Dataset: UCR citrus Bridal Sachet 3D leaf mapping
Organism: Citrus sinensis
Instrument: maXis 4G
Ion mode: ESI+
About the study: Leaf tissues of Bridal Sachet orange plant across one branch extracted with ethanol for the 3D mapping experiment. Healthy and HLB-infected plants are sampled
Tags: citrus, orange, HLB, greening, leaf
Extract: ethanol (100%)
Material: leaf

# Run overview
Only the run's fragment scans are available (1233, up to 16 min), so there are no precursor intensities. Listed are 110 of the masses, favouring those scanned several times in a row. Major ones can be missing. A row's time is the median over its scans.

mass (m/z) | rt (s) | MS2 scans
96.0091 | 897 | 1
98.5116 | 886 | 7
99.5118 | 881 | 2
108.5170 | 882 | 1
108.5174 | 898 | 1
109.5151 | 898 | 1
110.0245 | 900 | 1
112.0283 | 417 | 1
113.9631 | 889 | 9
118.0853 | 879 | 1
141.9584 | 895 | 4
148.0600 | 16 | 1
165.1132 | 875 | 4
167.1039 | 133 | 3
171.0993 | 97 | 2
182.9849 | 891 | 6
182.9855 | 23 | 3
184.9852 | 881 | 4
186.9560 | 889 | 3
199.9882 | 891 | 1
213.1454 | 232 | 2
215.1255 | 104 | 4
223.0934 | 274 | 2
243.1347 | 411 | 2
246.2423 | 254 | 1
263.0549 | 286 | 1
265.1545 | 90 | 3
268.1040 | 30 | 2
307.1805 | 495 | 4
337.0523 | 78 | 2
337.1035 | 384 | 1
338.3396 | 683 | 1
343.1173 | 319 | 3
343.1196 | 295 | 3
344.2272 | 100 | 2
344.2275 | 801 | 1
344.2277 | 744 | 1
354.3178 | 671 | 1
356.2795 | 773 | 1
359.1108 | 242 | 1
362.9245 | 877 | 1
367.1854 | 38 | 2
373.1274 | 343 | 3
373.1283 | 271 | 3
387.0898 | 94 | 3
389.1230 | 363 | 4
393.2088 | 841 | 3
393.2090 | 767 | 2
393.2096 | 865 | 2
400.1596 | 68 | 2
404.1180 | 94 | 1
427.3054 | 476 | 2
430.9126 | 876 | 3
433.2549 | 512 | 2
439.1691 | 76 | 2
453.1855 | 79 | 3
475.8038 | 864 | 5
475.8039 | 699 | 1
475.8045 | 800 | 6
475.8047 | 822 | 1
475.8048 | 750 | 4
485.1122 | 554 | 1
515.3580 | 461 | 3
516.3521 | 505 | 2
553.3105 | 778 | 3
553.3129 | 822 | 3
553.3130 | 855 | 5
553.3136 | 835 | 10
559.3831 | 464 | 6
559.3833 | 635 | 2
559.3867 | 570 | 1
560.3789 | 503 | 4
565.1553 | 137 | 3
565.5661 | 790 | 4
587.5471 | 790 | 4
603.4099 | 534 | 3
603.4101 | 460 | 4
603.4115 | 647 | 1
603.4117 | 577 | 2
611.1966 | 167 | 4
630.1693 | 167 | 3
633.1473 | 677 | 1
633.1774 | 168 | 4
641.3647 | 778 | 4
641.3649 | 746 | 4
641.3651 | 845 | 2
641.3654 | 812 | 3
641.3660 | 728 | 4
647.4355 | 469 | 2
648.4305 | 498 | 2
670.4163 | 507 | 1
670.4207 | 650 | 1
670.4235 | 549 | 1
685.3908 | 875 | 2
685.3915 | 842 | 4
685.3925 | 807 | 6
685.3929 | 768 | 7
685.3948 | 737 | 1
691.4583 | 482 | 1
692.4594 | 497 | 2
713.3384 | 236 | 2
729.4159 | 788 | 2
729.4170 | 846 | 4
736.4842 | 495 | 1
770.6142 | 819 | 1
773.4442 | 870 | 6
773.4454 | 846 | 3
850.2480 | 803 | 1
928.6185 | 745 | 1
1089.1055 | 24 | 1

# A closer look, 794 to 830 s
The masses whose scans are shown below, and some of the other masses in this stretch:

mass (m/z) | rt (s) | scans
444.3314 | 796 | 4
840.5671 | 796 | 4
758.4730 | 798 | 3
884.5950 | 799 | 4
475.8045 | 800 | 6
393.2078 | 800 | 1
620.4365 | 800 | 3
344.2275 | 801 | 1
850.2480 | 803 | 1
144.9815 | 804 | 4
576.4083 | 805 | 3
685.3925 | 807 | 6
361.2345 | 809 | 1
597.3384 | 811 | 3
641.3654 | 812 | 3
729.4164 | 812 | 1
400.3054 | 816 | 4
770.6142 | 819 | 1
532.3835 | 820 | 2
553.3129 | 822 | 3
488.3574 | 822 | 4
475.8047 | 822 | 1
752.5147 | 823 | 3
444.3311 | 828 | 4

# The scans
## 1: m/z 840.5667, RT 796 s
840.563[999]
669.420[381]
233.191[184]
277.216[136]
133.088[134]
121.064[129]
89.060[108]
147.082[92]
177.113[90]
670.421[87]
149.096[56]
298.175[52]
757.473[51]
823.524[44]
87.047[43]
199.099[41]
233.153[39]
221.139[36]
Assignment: Composition C42H82NO15+; not identified further. This scan alone may not settle the call.
Annotated peaks:
840.563: C42H82NO15+ precursor
277.216: C18H29O2+
233.153: C15H21O2+
221.139: C10H21O5+
177.113: C8H17O4+
149.096: C10H13O+
121.064: C8H9O+
89.060: C4H9O2+

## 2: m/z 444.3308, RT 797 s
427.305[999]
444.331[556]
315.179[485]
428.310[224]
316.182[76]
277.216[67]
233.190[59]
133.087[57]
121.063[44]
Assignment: Likely CC(C)(C)CC(C)(C)c1ccc(OCCOCCOCCOCCOCCO)cc1 (C24H42O6, [M+NH4]+). Likely class: Benzene and substituted derivatives.
Annotated peaks:
444.331: C24H46NO6+ precursor
427.305: C24H43O6+ (NH3 lost)
315.179: C16H27O6+ (piece *c1ccc(OCCOCCOCCOCCOCCO)cc1)
121.063: C8H9O+
Possible structures for C24H42O6 [M+NH4]+ (probability):
CC(C)(C)CC(C)(C)c1ccc(OCCOCCOCCOCCOCCO)cc1: 0.75
CCCCCC(C)(C)c1ccc(OCCOCCOCCOCCOCCO)cc1: 0.05
something else: 0.20

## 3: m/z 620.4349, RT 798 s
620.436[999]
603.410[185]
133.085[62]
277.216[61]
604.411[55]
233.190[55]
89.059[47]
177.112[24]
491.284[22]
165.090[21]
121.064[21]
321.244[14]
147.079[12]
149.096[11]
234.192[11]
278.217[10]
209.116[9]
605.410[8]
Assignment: [M+NH4]+ of C32H58O10; best candidate, uncertain: Igepal CA, CC(C)(C)CC(C)(C)c1ccc(OCCOCCOCCOCCOCCOCCOCCOCCOCCO)cc1. Likely class: Benzene and substituted derivatives.
Annotated peaks:
620.436: C32H62NO10+ precursor
603.410: C32H59O10+ (NH3 lost)
491.284: C24H43O10+ (C8H19N lost)
277.216: C18H29O2+
209.116: C12H17O3+
177.112: C8H17O4+
149.096: C10H13O+
147.079: C10H11O+
133.085: C6H13O3+
121.064: C8H9O+
89.059: C4H9O2+
Possible structures for C32H58O10 [M+NH4]+ (probability):
Igepal CA, CC(C)(C)CC(C)(C)c1ccc(OCCOCCOCCOCCOCCOCCOCCOCCOCCO)cc1: 0.60
CCCCCCCCc1ccc(OCCOCCOCCOCCOCCOCCOCCOCCOCCO)cc1: 0.13
something else: 0.27

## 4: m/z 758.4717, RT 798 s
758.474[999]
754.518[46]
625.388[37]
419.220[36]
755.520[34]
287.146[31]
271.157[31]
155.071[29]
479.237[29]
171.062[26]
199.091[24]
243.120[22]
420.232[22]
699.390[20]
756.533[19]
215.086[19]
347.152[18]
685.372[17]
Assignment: Ion formula probably C32H72NO18+. This ion alone may not settle the call.

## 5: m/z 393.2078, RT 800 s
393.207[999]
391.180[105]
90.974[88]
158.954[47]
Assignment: Ion formula probably C16H34NaO9+. This ion alone may not settle the call.

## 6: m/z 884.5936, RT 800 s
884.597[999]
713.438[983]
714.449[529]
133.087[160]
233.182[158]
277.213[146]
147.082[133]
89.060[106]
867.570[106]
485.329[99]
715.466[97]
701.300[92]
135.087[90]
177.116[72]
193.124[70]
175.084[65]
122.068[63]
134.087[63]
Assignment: Precursor loses NH3 to 867.570. Small ions: 89.060 C4H9O2+. Formula: undetermined. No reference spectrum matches.

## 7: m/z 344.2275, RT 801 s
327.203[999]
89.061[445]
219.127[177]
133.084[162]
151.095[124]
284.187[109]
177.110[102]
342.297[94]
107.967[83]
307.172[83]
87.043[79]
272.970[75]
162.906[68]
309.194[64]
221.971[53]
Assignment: Composition C14H34NO8+; not identified further. This scan alone may not settle the call.

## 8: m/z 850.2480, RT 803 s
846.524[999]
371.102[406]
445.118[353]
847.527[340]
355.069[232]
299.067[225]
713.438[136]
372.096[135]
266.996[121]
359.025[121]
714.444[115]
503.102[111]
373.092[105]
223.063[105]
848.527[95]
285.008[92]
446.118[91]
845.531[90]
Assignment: Likely siloxane background ion. This scan alone may not settle the call.

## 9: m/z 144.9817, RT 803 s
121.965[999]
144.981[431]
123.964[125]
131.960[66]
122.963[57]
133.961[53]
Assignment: Likely inorganic or metal-containing ion.

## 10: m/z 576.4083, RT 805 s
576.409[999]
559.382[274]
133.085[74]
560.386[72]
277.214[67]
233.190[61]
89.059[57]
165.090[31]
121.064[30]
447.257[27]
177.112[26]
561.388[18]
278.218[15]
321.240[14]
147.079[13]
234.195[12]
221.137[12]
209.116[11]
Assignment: Likely Anapoe-X-114, CC(C)(C)CC(C)(C)c1ccc(OCCOCCOCCOCCOCCOCCOCCOCCO)cc1 (C30H54O9, [M+NH4]+). Likely class: Benzene and substituted derivatives.
Annotated peaks:
576.409: C30H58NO9+ precursor
559.382: C30H55O9+ (NH3 lost)
447.257: C22H39O9+ (piece *c1ccc(OCCOCCOCCOCCOCCOCCOCCOCCO)cc1)
277.214: C18H29O2+ (piece *CCOCCOc1ccc(C(C)(C)CC(C)(C)C)cc1)
221.137: C10H21O5+ (piece *CCOCCOCCOCCOCCO)
209.116: C12H17O3+
177.112: C8H17O4+ (piece *CCOCCOCCOCCO)
147.079: C10H11O+
133.085: C6H13O3+ (piece *CCOCCOCCO)
121.064: C8H9O+
89.059: C4H9O2+ (piece *CCOCCO)
Possible structures for C30H54O9 [M+NH4]+ (probability):
Anapoe-X-114, CC(C)(C)CC(C)(C)c1ccc(OCCOCCOCCOCCOCCOCCOCCOCCO)cc1: 0.75
CCCCCCCCc1ccc(OCCOCCOCCOCCOCCOCCOCCOCCO)cc1: 0.04
something else: 0.21

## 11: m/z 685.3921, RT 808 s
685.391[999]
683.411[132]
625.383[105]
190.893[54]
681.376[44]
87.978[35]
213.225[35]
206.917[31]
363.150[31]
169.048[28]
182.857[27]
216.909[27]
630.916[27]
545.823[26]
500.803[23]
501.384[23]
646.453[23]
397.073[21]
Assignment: Composition C34H62KO11+; not identified further. This ion alone may not settle the call.

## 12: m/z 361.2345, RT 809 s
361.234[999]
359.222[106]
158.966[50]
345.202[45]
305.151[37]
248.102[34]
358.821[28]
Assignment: Composition C20H34NaO4+; not identified further. This ion alone may not settle the call.

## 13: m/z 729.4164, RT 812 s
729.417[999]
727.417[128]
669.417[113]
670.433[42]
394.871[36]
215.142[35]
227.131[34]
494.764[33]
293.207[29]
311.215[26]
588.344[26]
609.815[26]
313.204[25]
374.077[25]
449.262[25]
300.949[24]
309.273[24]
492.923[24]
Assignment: Composition C36H66KO12+; not identified further. This ion alone may not settle the call.

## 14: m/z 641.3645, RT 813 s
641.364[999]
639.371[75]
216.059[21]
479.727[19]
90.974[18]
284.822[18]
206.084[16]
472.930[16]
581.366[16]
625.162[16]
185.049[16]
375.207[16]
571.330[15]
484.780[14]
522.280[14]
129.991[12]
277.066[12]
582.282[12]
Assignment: Composition C32H58KO10+; not identified further. This ion alone may not settle the call.

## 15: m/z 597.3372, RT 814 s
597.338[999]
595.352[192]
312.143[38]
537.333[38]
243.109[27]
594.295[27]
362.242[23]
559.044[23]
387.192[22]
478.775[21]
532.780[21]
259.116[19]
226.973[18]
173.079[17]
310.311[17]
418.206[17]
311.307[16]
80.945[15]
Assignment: Composition C30H54KO9+; not identified further. This ion alone may not settle the call.

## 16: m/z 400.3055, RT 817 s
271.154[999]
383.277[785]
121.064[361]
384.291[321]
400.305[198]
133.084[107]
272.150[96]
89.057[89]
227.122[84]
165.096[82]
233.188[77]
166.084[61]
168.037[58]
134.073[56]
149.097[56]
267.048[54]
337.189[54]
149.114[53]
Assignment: [M+NH4]+ of C22H38O5; best candidate, uncertain: Triton X-45(n=4), CC(C)(C)CC(C)(C)c1ccc(OCCOCCOCCOCCO)cc1. Likely class: Benzene and substituted derivatives.
Annotated peaks:
400.305: C22H42NO5+ precursor
383.277: C22H39O5+ (NH3 lost)
272.150: C13H22NO5+ (C9H20 lost)
271.154: C14H23O5+ (C8H19N lost)
166.084: C9H12NO2+
149.097: C10H13O+
121.064: C8H9O+
Possible structures for C22H38O5 [M+NH4]+ (probability):
Triton X-45(n=4), CC(C)(C)CC(C)(C)c1ccc(OCCOCCOCCOCCO)cc1: 0.63
CCCCCC(C)(C)c1ccc(OCCOCCOCCOCCO)cc1: 0.03
something else: 0.34

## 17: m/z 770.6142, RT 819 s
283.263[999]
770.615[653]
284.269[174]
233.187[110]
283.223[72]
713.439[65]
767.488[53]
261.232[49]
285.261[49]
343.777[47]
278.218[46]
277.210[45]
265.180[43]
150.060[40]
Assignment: Ion formula probably C44H84NO9+.
Annotated peaks:
770.615: C44H84NO9+ precursor
283.263: C18H35O2+
265.180: C16H25O3+

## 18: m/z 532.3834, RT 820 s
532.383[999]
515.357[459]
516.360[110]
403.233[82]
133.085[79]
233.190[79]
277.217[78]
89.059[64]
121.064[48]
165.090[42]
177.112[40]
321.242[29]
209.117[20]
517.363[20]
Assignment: Likely CC(C)(C)CC(C)(C)c1ccc(OCCOCCOCCOCCOCCOCCOCCO)cc1 (C28H50O8, [M+NH4]+). Likely class: Benzene and substituted derivatives.
Annotated peaks:
532.383: C28H54NO8+ precursor
515.357: C28H51O8+ (NH3 lost)
403.233: C20H35O8+ (piece *c1ccc(OCCOCCOCCOCCOCCOCCOCCO)cc1)
277.217: C18H29O2+ (piece *CCOCCOc1ccc(C(C)(C)CC(C)(C)C)cc1)
209.117: C12H17O3+
121.064: C8H9O+
Possible structures for C28H50O8 [M+NH4]+ (probability):
CC(C)(C)CC(C)(C)c1ccc(OCCOCCOCCOCCOCCOCCOCCO)cc1: 0.76
CCCCCC(C)(C)c1ccc(OCCOCCOCCOCCOCCOCCOCCO)cc1: 0.04
something else: 0.20

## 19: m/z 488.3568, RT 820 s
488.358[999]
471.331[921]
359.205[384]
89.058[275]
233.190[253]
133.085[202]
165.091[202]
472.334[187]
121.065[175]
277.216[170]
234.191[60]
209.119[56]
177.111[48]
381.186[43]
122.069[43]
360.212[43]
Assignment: Likely CC(C)(C)CC(C)(C)c1ccc(OCCOCCOCCOCCOCCOCCO)cc1 (C26H46O7, [M+NH4]+). Likely class: Benzene and substituted derivatives.
Annotated peaks:
488.358: C26H50NO7+ precursor
471.331: C26H47O7+ (NH3 lost)
359.205: C18H31O7+ (piece *c1ccc(OCCOCCOCCOCCOCCOCCO)cc1)
121.065: C8H9O+
Possible structures for C26H46O7 [M+NH4]+ (probability):
CC(C)(C)CC(C)(C)c1ccc(OCCOCCOCCOCCOCCOCCO)cc1: 0.76
something else: 0.24

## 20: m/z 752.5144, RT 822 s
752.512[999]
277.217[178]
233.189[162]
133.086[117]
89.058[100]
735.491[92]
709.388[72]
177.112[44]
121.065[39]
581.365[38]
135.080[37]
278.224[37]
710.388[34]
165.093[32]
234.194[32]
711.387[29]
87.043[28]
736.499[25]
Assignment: [M+NH4]+ of C38H70O13; a weak lead is CC(C)(C)CC(C)(C)c1ccc(OCCOCCOCCOCCOCCOCCOCCOCCOCCOCCOCCOCCO)cc1 or something close to it.
Annotated peaks:
752.512: C38H74NO13+ precursor
735.491: C38H71O13+ (NH3 lost)
277.217: C18H29O2+
177.112: C8H17O4+
135.080: C9H11O+
133.086: C6H13O3+
121.065: C8H9O+
89.058: C4H9O2+
87.043: C4H7O2+
Possible structures for C38H70O13 [M+NH4]+ (probability):
CC(C)(C)CC(C)(C)c1ccc(OCCOCCOCCOCCOCCOCCOCCOCCOCCOCCOCCOCCO)cc1: 0.46
CCCCCCCCc1ccc(OCCOCCOCCOCCOCCOCCOCCOCCOCCOCCOCCOCCO)cc1: 0.12
something else: 0.42

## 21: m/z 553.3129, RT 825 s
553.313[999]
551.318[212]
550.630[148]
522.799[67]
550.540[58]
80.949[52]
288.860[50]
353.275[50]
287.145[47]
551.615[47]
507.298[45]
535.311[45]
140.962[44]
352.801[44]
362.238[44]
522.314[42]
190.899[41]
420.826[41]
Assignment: Composition C28H50KO8+; not identified further. This ion alone may not settle the call.

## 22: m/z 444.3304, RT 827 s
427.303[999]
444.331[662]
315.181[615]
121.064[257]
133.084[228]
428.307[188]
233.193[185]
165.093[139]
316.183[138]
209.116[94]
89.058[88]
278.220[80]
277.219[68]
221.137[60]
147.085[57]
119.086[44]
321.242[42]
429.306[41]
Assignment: [M+NH4]+ of C24H42O6; a weak lead is CC(C)(C)CC(C)(C)c1ccc(OCCOCCOCCOCCOCCO)cc1 or something close to it. Likely class: Benzene and substituted derivatives.
Annotated peaks:
444.331: C24H46NO6+ precursor
427.303: C24H43O6+ (NH3 lost)
315.181: C16H27O6+ (C8H19N lost)
209.116: C12H17O3+
121.064: C8H9O+
119.086: C9H11+
Possible structures for C24H42O6 [M+NH4]+ (probability):
CC(C)(C)CC(C)(C)c1ccc(OCCOCCOCCOCCOCCO)cc1: 0.44
something else: 0.56

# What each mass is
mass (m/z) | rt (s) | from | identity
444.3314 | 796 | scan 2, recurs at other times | likely CC(C)(C)CC(C)(C)c1ccc(OCCOCCOCCOCCOCCO)cc1, C24H42O6 [M+NH4]+, usually a lab contaminant (perhaps background, or a peak's tail)
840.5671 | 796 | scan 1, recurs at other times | probably C42H82NO15+ (perhaps background, or a peak's tail)
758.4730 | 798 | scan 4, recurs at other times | tentatively C32H72NO18+ (perhaps background, or a peak's tail)
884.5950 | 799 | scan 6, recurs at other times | unknown (perhaps background, or a peak's tail)
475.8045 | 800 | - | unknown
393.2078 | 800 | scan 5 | tentatively C16H34NaO9+
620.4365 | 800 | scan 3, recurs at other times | tentatively Igepal CA, C32H58O10 [M+NH4]+, usually a lab contaminant (perhaps background, or a peak's tail)
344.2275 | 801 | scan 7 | probably C14H34NO8+
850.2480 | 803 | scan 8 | probably a siloxane background ion
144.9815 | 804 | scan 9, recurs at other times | probably an inorganic or metal-containing ion (perhaps background, or a peak's tail)
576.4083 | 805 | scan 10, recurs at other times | likely Anapoe-X-114, C30H54O9 [M+NH4]+, usually a lab contaminant (perhaps background, or a peak's tail)
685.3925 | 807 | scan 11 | probably C34H62KO11+
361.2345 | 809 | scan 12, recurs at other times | probably C20H34NaO4+ (perhaps background, or a peak's tail)
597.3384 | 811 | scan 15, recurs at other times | probably C30H54KO9+ (perhaps background, or a peak's tail)
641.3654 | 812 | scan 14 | probably C32H58KO10+
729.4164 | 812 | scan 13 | probably C36H66KO12+
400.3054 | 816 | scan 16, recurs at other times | tentatively Triton X-45(n=4), C22H38O5 [M+NH4]+, usually a lab contaminant (perhaps background, or a peak's tail)
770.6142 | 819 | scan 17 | tentatively C44H84NO9+
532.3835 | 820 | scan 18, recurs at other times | likely CC(C)(C)CC(C)(C)c1ccc(OCCOCCOCCOCCOCCOCCOCCO)cc1, C28H50O8 [M+NH4]+, usually a lab contaminant (perhaps background, or a peak's tail)
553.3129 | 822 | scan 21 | probably C28H50KO8+
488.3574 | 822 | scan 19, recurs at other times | likely CC(C)(C)CC(C)(C)c1ccc(OCCOCCOCCOCCOCCOCCO)cc1, C26H46O7 [M+NH4]+, usually a lab contaminant (perhaps background, or a peak's tail)
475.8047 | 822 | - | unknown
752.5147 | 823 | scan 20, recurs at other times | tentatively CC(C)(C)CC(C)(C)c1ccc(OCCOCCOCCOCCOCCOCCOCCOCCOCCOCCOCCOCCO)cc1 or an isomer, C38H70O13 [M+NH4]+, usually a lab contaminant (perhaps background, or a peak's tail)
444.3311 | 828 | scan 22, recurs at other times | tentatively CC(C)(C)CC(C)(C)c1ccc(OCCOCCOCCOCCOCCO)cc1 or an isomer, C24H42O6 [M+NH4]+, usually a lab contaminant (perhaps background, or a peak's tail)